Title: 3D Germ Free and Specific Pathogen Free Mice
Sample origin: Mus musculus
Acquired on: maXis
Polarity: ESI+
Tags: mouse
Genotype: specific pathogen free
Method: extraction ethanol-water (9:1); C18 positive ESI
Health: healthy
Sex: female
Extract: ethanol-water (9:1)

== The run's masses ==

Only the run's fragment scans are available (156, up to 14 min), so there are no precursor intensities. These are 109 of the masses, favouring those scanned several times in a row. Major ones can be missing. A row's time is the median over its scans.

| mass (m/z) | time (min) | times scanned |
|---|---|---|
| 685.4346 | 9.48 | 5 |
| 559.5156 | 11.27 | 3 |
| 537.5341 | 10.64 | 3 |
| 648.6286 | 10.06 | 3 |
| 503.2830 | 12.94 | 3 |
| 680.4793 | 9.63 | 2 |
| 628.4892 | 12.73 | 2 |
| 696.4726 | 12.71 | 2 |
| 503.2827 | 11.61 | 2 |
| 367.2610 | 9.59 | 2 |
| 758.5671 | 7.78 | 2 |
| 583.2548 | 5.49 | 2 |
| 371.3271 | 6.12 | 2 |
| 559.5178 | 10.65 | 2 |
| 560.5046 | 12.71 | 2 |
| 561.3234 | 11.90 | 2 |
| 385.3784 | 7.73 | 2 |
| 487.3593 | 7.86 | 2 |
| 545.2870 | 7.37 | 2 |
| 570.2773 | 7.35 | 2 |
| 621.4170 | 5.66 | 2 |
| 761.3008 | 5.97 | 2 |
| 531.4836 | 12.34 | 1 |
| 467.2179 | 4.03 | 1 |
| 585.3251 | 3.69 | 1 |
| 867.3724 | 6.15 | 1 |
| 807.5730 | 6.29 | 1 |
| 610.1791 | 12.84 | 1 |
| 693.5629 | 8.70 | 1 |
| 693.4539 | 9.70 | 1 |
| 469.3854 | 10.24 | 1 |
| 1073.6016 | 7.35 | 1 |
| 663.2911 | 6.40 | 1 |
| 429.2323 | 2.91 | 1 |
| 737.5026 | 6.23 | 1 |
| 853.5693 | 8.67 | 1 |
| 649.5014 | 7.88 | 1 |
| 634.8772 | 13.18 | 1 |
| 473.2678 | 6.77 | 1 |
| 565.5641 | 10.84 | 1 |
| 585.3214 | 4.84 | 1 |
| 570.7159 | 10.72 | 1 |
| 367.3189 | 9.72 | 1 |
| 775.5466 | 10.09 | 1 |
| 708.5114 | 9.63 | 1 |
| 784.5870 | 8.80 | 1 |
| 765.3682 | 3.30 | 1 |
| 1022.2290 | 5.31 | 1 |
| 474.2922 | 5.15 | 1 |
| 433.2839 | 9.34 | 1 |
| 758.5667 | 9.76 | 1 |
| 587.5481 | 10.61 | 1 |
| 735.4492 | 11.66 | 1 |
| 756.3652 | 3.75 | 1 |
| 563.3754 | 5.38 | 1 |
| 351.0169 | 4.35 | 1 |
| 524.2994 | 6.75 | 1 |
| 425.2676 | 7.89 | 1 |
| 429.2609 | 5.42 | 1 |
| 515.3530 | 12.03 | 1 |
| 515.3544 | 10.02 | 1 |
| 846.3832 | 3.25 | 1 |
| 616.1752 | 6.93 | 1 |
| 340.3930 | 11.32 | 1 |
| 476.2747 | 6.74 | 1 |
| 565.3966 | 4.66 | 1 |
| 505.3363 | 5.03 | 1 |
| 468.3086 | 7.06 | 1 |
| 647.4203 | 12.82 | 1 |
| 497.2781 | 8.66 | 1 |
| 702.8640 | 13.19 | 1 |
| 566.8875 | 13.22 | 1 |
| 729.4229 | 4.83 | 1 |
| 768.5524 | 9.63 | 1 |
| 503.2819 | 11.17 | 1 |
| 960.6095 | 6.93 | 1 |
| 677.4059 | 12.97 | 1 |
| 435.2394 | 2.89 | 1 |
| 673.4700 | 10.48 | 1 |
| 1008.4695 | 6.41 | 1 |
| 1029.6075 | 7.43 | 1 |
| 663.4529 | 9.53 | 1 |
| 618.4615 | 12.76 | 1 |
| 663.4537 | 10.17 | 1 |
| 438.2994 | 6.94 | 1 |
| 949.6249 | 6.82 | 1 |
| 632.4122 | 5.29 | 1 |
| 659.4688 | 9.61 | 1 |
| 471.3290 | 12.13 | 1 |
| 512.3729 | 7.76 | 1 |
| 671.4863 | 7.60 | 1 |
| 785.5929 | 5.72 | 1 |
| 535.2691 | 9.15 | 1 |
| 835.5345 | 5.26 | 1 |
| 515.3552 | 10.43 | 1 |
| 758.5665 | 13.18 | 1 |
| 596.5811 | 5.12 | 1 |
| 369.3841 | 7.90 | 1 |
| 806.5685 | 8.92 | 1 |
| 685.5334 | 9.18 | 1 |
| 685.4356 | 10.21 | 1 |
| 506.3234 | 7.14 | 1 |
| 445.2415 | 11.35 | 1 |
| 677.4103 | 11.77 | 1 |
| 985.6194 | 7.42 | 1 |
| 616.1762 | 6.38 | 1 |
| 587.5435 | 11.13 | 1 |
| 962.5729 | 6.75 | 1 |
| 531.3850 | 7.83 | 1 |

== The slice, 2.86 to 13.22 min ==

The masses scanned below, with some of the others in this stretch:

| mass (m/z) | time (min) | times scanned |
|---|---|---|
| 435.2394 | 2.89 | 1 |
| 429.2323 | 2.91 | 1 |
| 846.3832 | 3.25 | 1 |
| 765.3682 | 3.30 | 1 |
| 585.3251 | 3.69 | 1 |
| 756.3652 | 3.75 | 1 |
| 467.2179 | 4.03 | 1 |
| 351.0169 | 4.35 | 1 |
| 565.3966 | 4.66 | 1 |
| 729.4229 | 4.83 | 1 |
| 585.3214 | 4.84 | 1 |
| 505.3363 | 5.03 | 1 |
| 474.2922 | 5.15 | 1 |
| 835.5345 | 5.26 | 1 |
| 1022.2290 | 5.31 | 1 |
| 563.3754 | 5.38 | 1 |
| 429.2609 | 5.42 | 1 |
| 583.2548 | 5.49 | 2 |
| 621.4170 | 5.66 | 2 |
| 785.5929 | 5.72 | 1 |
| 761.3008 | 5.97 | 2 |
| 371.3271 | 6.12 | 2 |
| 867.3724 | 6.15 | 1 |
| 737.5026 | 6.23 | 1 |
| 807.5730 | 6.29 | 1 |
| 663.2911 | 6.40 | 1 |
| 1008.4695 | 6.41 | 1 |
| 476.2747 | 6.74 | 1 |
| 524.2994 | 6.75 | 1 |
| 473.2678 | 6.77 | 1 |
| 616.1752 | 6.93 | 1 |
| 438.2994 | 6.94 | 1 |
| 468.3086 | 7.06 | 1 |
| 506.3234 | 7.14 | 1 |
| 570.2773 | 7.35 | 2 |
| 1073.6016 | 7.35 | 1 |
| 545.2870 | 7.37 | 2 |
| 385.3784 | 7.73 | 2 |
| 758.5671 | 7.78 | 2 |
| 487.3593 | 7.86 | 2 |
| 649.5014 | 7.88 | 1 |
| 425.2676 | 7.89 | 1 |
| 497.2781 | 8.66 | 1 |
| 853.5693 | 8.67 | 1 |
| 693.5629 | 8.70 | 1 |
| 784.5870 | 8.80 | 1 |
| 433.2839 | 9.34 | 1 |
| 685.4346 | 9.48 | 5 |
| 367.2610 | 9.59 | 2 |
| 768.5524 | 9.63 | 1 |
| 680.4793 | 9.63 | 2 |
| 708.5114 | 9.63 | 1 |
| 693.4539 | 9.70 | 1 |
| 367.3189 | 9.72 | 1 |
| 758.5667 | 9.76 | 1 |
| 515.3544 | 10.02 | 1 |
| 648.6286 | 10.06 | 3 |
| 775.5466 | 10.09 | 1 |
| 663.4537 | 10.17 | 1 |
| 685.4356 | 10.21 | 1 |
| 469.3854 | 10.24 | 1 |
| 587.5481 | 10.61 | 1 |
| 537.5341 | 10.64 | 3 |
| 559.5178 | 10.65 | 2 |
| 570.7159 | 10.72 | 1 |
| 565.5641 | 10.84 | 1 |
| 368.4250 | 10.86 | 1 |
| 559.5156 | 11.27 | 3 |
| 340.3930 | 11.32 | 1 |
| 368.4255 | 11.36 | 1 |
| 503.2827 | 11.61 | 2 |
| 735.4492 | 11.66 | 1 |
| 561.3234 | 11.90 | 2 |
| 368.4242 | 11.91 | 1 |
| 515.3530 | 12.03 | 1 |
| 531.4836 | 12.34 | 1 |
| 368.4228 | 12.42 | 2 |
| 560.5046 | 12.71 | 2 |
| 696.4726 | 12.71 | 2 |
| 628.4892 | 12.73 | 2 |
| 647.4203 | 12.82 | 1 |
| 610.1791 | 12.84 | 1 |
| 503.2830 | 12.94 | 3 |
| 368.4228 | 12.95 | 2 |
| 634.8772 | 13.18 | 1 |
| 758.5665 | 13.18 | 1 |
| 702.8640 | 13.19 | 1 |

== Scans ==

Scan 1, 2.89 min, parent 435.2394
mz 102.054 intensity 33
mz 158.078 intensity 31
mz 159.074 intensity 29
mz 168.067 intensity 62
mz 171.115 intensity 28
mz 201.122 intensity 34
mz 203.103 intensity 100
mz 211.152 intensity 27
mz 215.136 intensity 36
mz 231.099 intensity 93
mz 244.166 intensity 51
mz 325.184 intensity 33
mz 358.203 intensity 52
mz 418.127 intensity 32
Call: Fragments with one fitting formula: 102.054 C4H8NO2+.

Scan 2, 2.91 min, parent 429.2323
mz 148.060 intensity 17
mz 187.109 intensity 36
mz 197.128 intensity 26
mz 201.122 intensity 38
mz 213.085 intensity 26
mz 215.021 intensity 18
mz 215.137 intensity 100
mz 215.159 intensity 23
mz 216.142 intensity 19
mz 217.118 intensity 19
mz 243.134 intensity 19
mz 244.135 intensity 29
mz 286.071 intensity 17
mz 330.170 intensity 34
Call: No confident match or formula.

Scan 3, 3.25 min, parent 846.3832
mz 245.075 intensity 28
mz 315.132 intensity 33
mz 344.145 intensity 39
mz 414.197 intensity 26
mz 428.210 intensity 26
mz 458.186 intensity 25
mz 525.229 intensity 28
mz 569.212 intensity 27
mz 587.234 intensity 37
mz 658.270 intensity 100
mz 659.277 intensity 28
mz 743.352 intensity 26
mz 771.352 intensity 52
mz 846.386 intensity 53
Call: Precursor loses C2H5NO2 to 771.352.

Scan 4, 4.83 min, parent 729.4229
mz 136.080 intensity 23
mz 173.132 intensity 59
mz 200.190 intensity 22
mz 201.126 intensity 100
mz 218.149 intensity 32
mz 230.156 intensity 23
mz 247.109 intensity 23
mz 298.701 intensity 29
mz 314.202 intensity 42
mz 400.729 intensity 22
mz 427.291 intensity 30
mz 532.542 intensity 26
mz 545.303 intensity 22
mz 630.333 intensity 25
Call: Fragments with one fitting formula: 173.132 C13H17+.

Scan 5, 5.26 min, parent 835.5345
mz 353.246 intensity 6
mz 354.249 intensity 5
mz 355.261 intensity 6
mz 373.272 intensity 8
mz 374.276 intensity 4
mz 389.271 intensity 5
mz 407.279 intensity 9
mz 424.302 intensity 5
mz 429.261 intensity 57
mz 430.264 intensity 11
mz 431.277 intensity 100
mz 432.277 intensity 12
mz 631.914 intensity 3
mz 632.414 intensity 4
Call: Composition C48H76NaO10+; not identified further. Class: Steroids and steroid derivatives.
Assigned peaks:
389.271 C24H37O4+

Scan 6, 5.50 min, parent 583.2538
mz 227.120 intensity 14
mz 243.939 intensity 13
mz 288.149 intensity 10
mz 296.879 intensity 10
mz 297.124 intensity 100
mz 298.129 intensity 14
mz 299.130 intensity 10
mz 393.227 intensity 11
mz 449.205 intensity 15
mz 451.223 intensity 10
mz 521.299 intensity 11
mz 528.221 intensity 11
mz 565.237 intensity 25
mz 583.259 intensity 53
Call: Ion C33H35N4O6+, likely [M+H]+ of C33H34N4O6; structure open.
Assigned peaks:
583.259 C33H35N4O6+ precursor
451.223 C26H31N2O5+
449.205 C26H29N2O5+
297.124 C17H17N2O3+
288.149 C19H18N3+

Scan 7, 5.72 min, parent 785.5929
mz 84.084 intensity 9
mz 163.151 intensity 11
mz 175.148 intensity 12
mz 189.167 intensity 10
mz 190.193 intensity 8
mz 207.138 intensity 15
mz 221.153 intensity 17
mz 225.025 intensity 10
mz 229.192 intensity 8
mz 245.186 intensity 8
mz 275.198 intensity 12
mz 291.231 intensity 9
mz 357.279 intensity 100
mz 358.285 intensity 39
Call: Composition C48H81O8+; not identified further.
Assigned peaks:
357.279 C24H37O2+
291.231 C19H31O2+
221.153 C14H21O2+
207.138 C13H19O2+
175.148 C13H19+

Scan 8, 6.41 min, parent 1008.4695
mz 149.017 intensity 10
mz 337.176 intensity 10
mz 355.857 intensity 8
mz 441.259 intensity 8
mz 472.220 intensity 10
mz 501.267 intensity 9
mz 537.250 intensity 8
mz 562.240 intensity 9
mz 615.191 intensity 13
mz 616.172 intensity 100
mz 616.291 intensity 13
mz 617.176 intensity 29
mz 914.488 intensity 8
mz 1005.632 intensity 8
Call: Unassigned.

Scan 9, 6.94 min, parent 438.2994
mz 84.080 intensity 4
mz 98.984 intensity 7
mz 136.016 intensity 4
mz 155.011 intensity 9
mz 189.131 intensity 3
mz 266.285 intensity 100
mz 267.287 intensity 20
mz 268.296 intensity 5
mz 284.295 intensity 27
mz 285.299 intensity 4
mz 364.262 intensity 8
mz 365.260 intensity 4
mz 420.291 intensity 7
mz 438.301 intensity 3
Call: Level 3: C21H44NO6P | [M+H]+ | LPE O-16:1 or isomer. Double-bond position and branching are not determined. Belongs to ether lysophosphatidylethanolamine.
Assigned peaks:
438.301 C21H45NO6P+ precursor
364.262 C18H39NO4P+ (C3H6O2 lost)
284.295 C18H38NO+
266.285 C18H36N+
155.011 C3H8O5P+
98.984 H4O4P+
84.080 C5H10N+

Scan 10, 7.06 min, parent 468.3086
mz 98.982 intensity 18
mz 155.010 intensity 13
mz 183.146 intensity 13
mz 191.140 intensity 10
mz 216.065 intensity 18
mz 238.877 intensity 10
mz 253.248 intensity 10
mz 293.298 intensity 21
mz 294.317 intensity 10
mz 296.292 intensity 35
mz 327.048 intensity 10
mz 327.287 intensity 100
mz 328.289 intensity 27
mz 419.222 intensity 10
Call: Composition C22H47NO7P+; not identified further.

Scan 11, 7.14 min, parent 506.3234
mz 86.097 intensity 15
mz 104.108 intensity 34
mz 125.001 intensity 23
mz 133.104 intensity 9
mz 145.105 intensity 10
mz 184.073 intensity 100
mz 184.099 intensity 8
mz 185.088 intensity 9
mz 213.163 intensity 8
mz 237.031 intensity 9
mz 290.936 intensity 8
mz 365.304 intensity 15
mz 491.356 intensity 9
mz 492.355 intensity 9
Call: Composition C25H49NO7P+; not identified further. Class: Glycerophospholipids.
Assigned peaks:
365.304 C23H41O3+
237.031 C11H10O4P+
213.163 C16H21+
184.073 C5H15NO4P+
86.097 C5H12N+

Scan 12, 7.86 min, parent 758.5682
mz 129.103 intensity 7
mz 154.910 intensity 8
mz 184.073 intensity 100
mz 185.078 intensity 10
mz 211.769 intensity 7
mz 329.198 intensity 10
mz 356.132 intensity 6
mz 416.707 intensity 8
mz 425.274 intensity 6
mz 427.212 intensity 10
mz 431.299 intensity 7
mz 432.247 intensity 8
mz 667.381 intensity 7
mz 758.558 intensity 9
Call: phosphatidylcholine; PC 34:2; C42H80NO8P; [M+H]+. Sum composition; the individual chains are not resolved.
Assigned peaks:
184.073 C5H15NO4P+

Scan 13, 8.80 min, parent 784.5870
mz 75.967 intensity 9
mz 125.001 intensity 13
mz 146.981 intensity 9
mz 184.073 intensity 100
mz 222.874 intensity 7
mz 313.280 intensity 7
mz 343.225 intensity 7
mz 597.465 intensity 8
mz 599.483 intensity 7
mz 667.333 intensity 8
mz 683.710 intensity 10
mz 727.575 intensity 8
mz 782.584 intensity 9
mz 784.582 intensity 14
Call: Ion C44H83NO8P+, likely [M+H]+ of C44H82NO8P; structure open. Class: Glycerophospholipids.
Assigned peaks:
784.582 C44H83NO8P+ precursor
599.483 C35H68O5P+
597.465 C35H66O5P+
184.073 C5H15NO4P+
125.001 C2H6O4P+

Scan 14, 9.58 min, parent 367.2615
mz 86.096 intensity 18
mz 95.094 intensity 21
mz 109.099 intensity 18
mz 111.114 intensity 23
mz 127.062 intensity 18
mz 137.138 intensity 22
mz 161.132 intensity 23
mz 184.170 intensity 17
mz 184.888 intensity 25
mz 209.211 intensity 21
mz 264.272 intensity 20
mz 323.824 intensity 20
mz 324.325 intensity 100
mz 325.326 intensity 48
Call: Fragments with one fitting formula: 161.132 C12H17+, 86.096 C5H12N+.

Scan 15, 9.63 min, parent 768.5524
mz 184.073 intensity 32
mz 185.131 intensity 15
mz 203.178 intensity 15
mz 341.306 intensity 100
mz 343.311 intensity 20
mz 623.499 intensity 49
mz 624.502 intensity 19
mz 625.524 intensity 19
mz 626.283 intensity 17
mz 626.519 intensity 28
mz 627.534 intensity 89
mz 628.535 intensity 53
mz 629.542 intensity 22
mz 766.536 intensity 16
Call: Composition C43H79NO8P+; not identified further. Class: Glycerophospholipids.
Assigned peaks:
627.534 C41H71O4+
623.499 C34H72O7P+
341.306 C21H41O3+
203.178 C15H23+
184.073 C5H15NO4P+

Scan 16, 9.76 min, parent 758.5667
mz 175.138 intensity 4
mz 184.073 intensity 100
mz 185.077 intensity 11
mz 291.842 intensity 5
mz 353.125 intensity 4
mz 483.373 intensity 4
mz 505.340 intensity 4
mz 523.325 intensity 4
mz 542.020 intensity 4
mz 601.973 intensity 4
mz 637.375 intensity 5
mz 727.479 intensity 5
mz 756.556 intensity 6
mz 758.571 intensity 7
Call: Ion C42H81NO8P+, likely [M+H]+ of C42H80NO8P; structure open. Class: Glycerophospholipids.
Assigned peaks:
758.571 C42H81NO8P+ precursor
184.073 C5H15NO4P+

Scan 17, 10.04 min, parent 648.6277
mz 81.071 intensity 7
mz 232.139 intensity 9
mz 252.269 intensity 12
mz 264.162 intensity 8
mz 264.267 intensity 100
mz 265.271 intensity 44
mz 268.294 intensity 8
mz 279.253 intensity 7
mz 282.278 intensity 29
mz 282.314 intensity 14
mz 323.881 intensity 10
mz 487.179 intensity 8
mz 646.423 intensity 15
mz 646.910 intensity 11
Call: The fragments point to ceramide: Cer 18:1;O2/24:1, C42H81NO3, [M+H]+.
Assigned peaks:
282.314 C19H40N+
282.278 C18H36NO+
264.267 C18H34N+
252.269 C17H34N+

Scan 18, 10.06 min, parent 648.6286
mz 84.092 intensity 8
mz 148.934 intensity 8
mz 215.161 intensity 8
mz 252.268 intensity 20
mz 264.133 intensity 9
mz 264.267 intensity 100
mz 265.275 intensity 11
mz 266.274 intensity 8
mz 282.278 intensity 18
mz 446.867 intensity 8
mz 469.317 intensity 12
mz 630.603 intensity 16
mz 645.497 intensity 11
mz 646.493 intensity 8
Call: ceramide; Cer 18:1;O2/24:1; C42H81NO3; [M+H]+. Double-bond positions are not determined.
Assigned peaks:
282.278 C18H36NO+
264.267 C18H34N+
252.268 C17H34N+

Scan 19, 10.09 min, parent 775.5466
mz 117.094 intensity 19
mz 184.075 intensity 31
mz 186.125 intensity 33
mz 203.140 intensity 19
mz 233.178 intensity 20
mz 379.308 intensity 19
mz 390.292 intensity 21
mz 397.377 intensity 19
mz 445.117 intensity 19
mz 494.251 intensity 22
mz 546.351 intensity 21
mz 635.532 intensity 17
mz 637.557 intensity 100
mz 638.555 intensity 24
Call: Best ion formula, uncertain: C45H77NO7P+. The selected precursor is its M+1 isotope peak.

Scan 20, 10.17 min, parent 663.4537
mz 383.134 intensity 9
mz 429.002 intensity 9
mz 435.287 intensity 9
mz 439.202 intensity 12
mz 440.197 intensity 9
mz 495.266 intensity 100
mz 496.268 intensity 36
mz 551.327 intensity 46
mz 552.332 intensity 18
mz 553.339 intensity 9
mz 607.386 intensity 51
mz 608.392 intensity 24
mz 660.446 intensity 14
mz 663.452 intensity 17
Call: Tentatively Tris(2,4-di-tert-butylphenyl)phosphate, CC(C)(C)c1ccc(OP(=O)(Oc2ccc(C(C)(C)C)cc2C(C)(C)C)Oc2ccc(C(C)(C)C)cc2C(C)(C)C)c(C(C)(C)C)c1 (C42H63O4P, [M+H]+). Class: Organic phosphoric acids and derivatives.
Chance of each structure for C42H63O4P [M+H]+:
Tris(2,4-di-tert-butylphenyl)phosphate, CC(C)(C)c1ccc(OP(=O)(Oc2ccc(C(C)(C)C)cc2C(C)(C)C)Oc2ccc(C(C)(C)C)cc2C(C)(C)C)c(C(C)(C)C)c1 (0.60)
other (0.40)
Assigned peaks:
663.452 C42H64O4P+ precursor
551.327 C34H48O4P+
495.266 C30H40O4P+
439.202 C26H32O4P+

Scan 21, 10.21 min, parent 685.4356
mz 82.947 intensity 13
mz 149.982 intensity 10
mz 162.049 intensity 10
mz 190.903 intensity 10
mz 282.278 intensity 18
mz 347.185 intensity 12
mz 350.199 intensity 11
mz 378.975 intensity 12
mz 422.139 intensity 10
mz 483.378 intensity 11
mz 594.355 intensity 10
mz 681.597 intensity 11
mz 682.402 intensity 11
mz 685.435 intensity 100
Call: Elutes with scan 20, and together they fit one molecule, C42H63O4P, as [M+H]+ there and [M+Na]+ here. So this ion is probably C42H63NaO4P+.

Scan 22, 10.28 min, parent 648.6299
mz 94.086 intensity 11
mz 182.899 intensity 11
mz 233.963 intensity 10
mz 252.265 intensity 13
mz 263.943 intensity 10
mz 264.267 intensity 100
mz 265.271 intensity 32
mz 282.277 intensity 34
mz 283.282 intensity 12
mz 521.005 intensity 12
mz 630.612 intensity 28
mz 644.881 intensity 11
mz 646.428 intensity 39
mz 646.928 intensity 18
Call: Cer 18:1;O2/24:1, C42H81NO3, [M+H]+; ceramide by its class-specific fragments. Double-bond positions are not determined.
Assigned peaks:
282.277 C18H36NO+
264.267 C18H34N+

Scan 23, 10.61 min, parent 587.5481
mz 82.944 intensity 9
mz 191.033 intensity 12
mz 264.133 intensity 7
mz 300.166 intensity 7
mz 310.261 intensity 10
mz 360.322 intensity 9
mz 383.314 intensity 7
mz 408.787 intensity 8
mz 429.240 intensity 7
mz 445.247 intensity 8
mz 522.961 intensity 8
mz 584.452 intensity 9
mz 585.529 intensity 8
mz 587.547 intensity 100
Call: Best ion formula, uncertain: C36H72N2NaO2+. Another ion of the same compound would help confirm this.

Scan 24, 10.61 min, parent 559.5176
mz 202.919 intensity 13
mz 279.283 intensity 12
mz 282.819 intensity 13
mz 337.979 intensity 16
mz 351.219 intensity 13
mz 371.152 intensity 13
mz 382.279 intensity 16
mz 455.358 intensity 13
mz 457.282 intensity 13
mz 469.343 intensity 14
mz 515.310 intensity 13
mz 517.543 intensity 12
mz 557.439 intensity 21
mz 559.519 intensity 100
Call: Best ion formula, uncertain: C34H68N2NaO2+. Another ion of the same compound would help confirm this.

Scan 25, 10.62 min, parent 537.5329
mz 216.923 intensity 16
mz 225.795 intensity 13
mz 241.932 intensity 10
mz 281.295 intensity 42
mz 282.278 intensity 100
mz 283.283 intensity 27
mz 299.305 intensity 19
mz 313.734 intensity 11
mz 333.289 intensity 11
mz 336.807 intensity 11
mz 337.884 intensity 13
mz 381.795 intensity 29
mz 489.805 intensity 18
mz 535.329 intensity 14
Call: Best ion formula, uncertain: C34H69N2O2+. A better scan would help confirm this. Some main peaks are unassigned, so the spectrum may be mixed.

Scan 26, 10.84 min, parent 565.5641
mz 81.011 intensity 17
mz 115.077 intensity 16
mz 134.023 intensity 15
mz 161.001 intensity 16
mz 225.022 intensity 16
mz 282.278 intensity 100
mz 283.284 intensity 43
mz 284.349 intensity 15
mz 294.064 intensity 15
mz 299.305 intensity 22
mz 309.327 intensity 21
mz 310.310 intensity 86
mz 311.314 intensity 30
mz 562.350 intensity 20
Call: Composition C36H73N2O2+; not identified further. A better scan would help confirm this. Some main peaks are unassigned, so the spectrum may be mixed.

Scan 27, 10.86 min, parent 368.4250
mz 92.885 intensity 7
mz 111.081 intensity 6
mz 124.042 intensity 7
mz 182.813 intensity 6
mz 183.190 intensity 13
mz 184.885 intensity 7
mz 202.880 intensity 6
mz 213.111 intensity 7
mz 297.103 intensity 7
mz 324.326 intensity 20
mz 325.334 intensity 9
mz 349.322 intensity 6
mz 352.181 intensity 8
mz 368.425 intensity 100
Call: Best ion formula, uncertain: C25H54N+. A better scan would help confirm this.

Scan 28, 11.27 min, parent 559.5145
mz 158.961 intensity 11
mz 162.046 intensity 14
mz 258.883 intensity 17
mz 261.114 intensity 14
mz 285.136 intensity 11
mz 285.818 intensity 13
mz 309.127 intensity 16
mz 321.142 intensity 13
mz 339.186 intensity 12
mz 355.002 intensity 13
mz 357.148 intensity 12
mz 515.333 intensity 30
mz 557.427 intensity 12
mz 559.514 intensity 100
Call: Best ion formula, uncertain: C34H68N2NaO2+. Another ion of the same compound would help confirm this.

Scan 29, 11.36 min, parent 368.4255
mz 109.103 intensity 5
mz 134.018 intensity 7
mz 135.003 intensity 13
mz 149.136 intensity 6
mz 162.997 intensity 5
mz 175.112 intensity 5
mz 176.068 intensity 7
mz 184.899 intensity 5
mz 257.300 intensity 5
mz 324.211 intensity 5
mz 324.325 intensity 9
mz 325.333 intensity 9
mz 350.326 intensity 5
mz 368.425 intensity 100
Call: Best ion formula, uncertain: C25H54N+. A better scan would help confirm this.

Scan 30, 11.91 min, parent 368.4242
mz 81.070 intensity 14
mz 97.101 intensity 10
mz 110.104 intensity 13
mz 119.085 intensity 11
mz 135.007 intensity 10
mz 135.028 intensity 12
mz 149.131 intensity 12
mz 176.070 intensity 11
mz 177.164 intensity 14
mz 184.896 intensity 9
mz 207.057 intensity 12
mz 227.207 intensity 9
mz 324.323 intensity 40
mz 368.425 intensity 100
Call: Best ion formula, uncertain: C25H54N+. A better scan would help confirm this.

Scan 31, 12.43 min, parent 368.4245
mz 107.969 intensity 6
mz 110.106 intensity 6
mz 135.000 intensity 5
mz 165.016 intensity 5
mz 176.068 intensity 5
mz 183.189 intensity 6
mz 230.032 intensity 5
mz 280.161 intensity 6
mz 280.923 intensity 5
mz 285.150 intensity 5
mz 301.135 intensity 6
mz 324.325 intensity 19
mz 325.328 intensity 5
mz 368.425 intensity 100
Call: Best ion formula, uncertain: C25H54N+.

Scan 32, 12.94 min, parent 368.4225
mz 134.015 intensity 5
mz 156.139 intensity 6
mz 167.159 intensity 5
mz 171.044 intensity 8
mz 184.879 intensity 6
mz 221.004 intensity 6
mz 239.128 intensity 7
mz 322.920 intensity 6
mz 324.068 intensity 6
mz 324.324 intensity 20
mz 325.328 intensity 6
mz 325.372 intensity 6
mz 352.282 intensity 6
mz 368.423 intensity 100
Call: Best ion formula, uncertain: C25H54N+. A better scan would help confirm this.

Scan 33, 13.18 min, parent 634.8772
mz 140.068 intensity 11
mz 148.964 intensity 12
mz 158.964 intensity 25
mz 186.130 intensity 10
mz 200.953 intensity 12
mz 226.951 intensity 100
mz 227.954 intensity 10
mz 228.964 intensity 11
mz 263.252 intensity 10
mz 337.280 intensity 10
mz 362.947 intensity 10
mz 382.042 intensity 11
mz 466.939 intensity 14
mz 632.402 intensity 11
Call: Likely salt cluster ion.

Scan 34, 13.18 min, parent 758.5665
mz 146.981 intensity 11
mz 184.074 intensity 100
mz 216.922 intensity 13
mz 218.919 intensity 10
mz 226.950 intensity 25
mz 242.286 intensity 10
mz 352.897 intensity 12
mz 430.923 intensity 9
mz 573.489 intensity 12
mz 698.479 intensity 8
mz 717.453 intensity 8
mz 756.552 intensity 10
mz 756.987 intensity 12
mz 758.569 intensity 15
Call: Ion C42H81NO8P+, likely [M+H]+ of C42H80NO8P; structure open. Class: Glycerophospholipids.
Assigned peaks:
758.569 C42H81NO8P+ precursor
573.489 C37H65O4+
184.074 C5H15NO4P+

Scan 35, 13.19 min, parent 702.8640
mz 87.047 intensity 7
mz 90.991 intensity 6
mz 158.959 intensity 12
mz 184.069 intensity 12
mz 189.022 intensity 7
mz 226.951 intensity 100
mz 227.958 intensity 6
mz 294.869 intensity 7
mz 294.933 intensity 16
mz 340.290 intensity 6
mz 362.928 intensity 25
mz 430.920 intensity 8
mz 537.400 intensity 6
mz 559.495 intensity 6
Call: Likely salt cluster ion. A better scan would help confirm this.

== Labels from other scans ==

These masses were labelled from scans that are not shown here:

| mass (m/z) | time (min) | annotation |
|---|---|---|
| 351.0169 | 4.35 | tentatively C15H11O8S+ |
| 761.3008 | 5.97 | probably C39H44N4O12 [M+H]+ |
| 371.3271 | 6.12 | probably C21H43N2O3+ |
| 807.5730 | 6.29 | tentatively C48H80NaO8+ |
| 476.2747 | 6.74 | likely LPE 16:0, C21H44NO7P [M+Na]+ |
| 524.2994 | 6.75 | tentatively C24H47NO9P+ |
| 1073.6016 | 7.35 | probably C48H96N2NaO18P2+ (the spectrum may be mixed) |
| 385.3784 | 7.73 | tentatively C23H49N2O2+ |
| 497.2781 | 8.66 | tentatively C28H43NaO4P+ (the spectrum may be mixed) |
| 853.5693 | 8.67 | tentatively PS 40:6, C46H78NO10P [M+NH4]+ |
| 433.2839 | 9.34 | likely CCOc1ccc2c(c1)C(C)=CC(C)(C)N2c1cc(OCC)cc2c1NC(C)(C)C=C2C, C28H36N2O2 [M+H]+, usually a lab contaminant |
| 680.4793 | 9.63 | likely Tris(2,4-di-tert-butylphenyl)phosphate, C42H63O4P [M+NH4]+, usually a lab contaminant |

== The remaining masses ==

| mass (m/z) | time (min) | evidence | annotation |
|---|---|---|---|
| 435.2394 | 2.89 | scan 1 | unassigned |
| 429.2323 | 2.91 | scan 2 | unassigned |
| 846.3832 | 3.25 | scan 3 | unassigned |
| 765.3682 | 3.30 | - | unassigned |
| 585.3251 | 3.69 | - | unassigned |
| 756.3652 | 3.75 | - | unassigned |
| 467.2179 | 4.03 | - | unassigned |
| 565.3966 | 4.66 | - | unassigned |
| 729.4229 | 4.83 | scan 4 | unassigned |
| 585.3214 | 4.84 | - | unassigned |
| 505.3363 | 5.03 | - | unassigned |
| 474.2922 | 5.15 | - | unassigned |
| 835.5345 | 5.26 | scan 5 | C48H76NaO10+ |
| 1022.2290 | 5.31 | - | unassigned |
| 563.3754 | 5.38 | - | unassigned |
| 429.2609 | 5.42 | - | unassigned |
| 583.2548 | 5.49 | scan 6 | probably C33H34N4O6 [M+H]+ |
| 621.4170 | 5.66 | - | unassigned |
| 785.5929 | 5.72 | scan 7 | C48H81O8+ |
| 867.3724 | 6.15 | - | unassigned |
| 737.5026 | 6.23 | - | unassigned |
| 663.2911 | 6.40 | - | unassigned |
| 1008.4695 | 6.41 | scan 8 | unassigned |
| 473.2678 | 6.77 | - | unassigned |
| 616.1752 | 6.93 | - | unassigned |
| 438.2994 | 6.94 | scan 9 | tentatively LPE O-16:1 or an isomer, C21H44NO6P [M+H]+ |
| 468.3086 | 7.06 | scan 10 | probably C22H47NO7P+ |
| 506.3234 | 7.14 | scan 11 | C25H49NO7P+ |
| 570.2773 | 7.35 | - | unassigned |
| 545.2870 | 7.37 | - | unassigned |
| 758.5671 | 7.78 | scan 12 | PC 34:2, C42H80NO8P [M+H]+ |
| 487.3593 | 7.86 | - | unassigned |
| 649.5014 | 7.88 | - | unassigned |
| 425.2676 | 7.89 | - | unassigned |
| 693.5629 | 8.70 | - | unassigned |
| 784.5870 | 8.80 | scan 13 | probably C44H82NO8P [M+H]+ |
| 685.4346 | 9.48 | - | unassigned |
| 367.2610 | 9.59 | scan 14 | unassigned |
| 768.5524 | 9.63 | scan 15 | C43H79NO8P+ |
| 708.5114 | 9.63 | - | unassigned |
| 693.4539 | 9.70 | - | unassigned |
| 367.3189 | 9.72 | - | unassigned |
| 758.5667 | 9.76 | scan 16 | probably C42H80NO8P [M+H]+ |
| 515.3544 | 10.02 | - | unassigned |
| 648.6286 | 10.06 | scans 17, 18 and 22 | Cer 18:1;O2/24:1, C42H81NO3 [M+H]+ |
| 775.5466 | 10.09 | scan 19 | perhaps an isotope peak of C45H77NO7P+ |
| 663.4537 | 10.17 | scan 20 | tentatively Tris(2,4-di-tert-butylphenyl)phosphate, C42H63O4P [M+H]+, usually a lab contaminant |
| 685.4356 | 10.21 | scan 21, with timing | probably [M+Na]+ of the molecule that gives 663.4537 (tentatively Tris(2,4-di-tert-butylphenyl)phosphate), usually a lab contaminant |
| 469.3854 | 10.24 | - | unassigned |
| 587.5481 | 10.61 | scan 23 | tentatively C36H72N2NaO2+ |
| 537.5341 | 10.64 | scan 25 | tentatively C34H69N2O2+ (the spectrum may be mixed) |
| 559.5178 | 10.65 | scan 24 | tentatively C34H68N2NaO2+ |
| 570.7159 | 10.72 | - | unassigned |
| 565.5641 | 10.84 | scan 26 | probably C36H73N2O2+ (the spectrum may be mixed) |
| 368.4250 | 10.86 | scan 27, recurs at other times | tentatively C25H54N+ (perhaps background, or a peak's tail) |
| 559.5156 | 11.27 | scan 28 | tentatively C34H68N2NaO2+ |
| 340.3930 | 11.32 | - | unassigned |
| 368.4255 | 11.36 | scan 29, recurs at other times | tentatively C25H54N+ (perhaps background, or a peak's tail) |
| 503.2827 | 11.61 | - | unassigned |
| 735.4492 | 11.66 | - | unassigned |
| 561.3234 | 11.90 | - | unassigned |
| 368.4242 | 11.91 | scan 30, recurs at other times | tentatively C25H54N+ (perhaps background, or a peak's tail) |
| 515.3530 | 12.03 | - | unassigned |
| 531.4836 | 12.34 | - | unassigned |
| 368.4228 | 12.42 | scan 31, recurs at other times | tentatively C25H54N+ (perhaps background, or a peak's tail) |
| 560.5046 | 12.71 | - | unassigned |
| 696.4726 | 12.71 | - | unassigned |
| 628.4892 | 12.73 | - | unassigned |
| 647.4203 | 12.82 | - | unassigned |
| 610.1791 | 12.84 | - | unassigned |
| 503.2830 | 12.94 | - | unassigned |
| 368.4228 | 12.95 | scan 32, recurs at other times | tentatively C25H54N+ (perhaps background, or a peak's tail) |
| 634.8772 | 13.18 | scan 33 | probably a salt cluster ion |
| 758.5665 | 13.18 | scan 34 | probably C42H80NO8P [M+H]+ |
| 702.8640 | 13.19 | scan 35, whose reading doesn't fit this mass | unassigned |

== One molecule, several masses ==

- At 10.17 min, 2 masses probably come from one molecule, tentatively Tris(2,4-di-tert-butylphenyl)phosphate (C42H63O4P), usually a lab contaminant: 663.4537 [M+H]+ and 685.4356 [M+Na]+.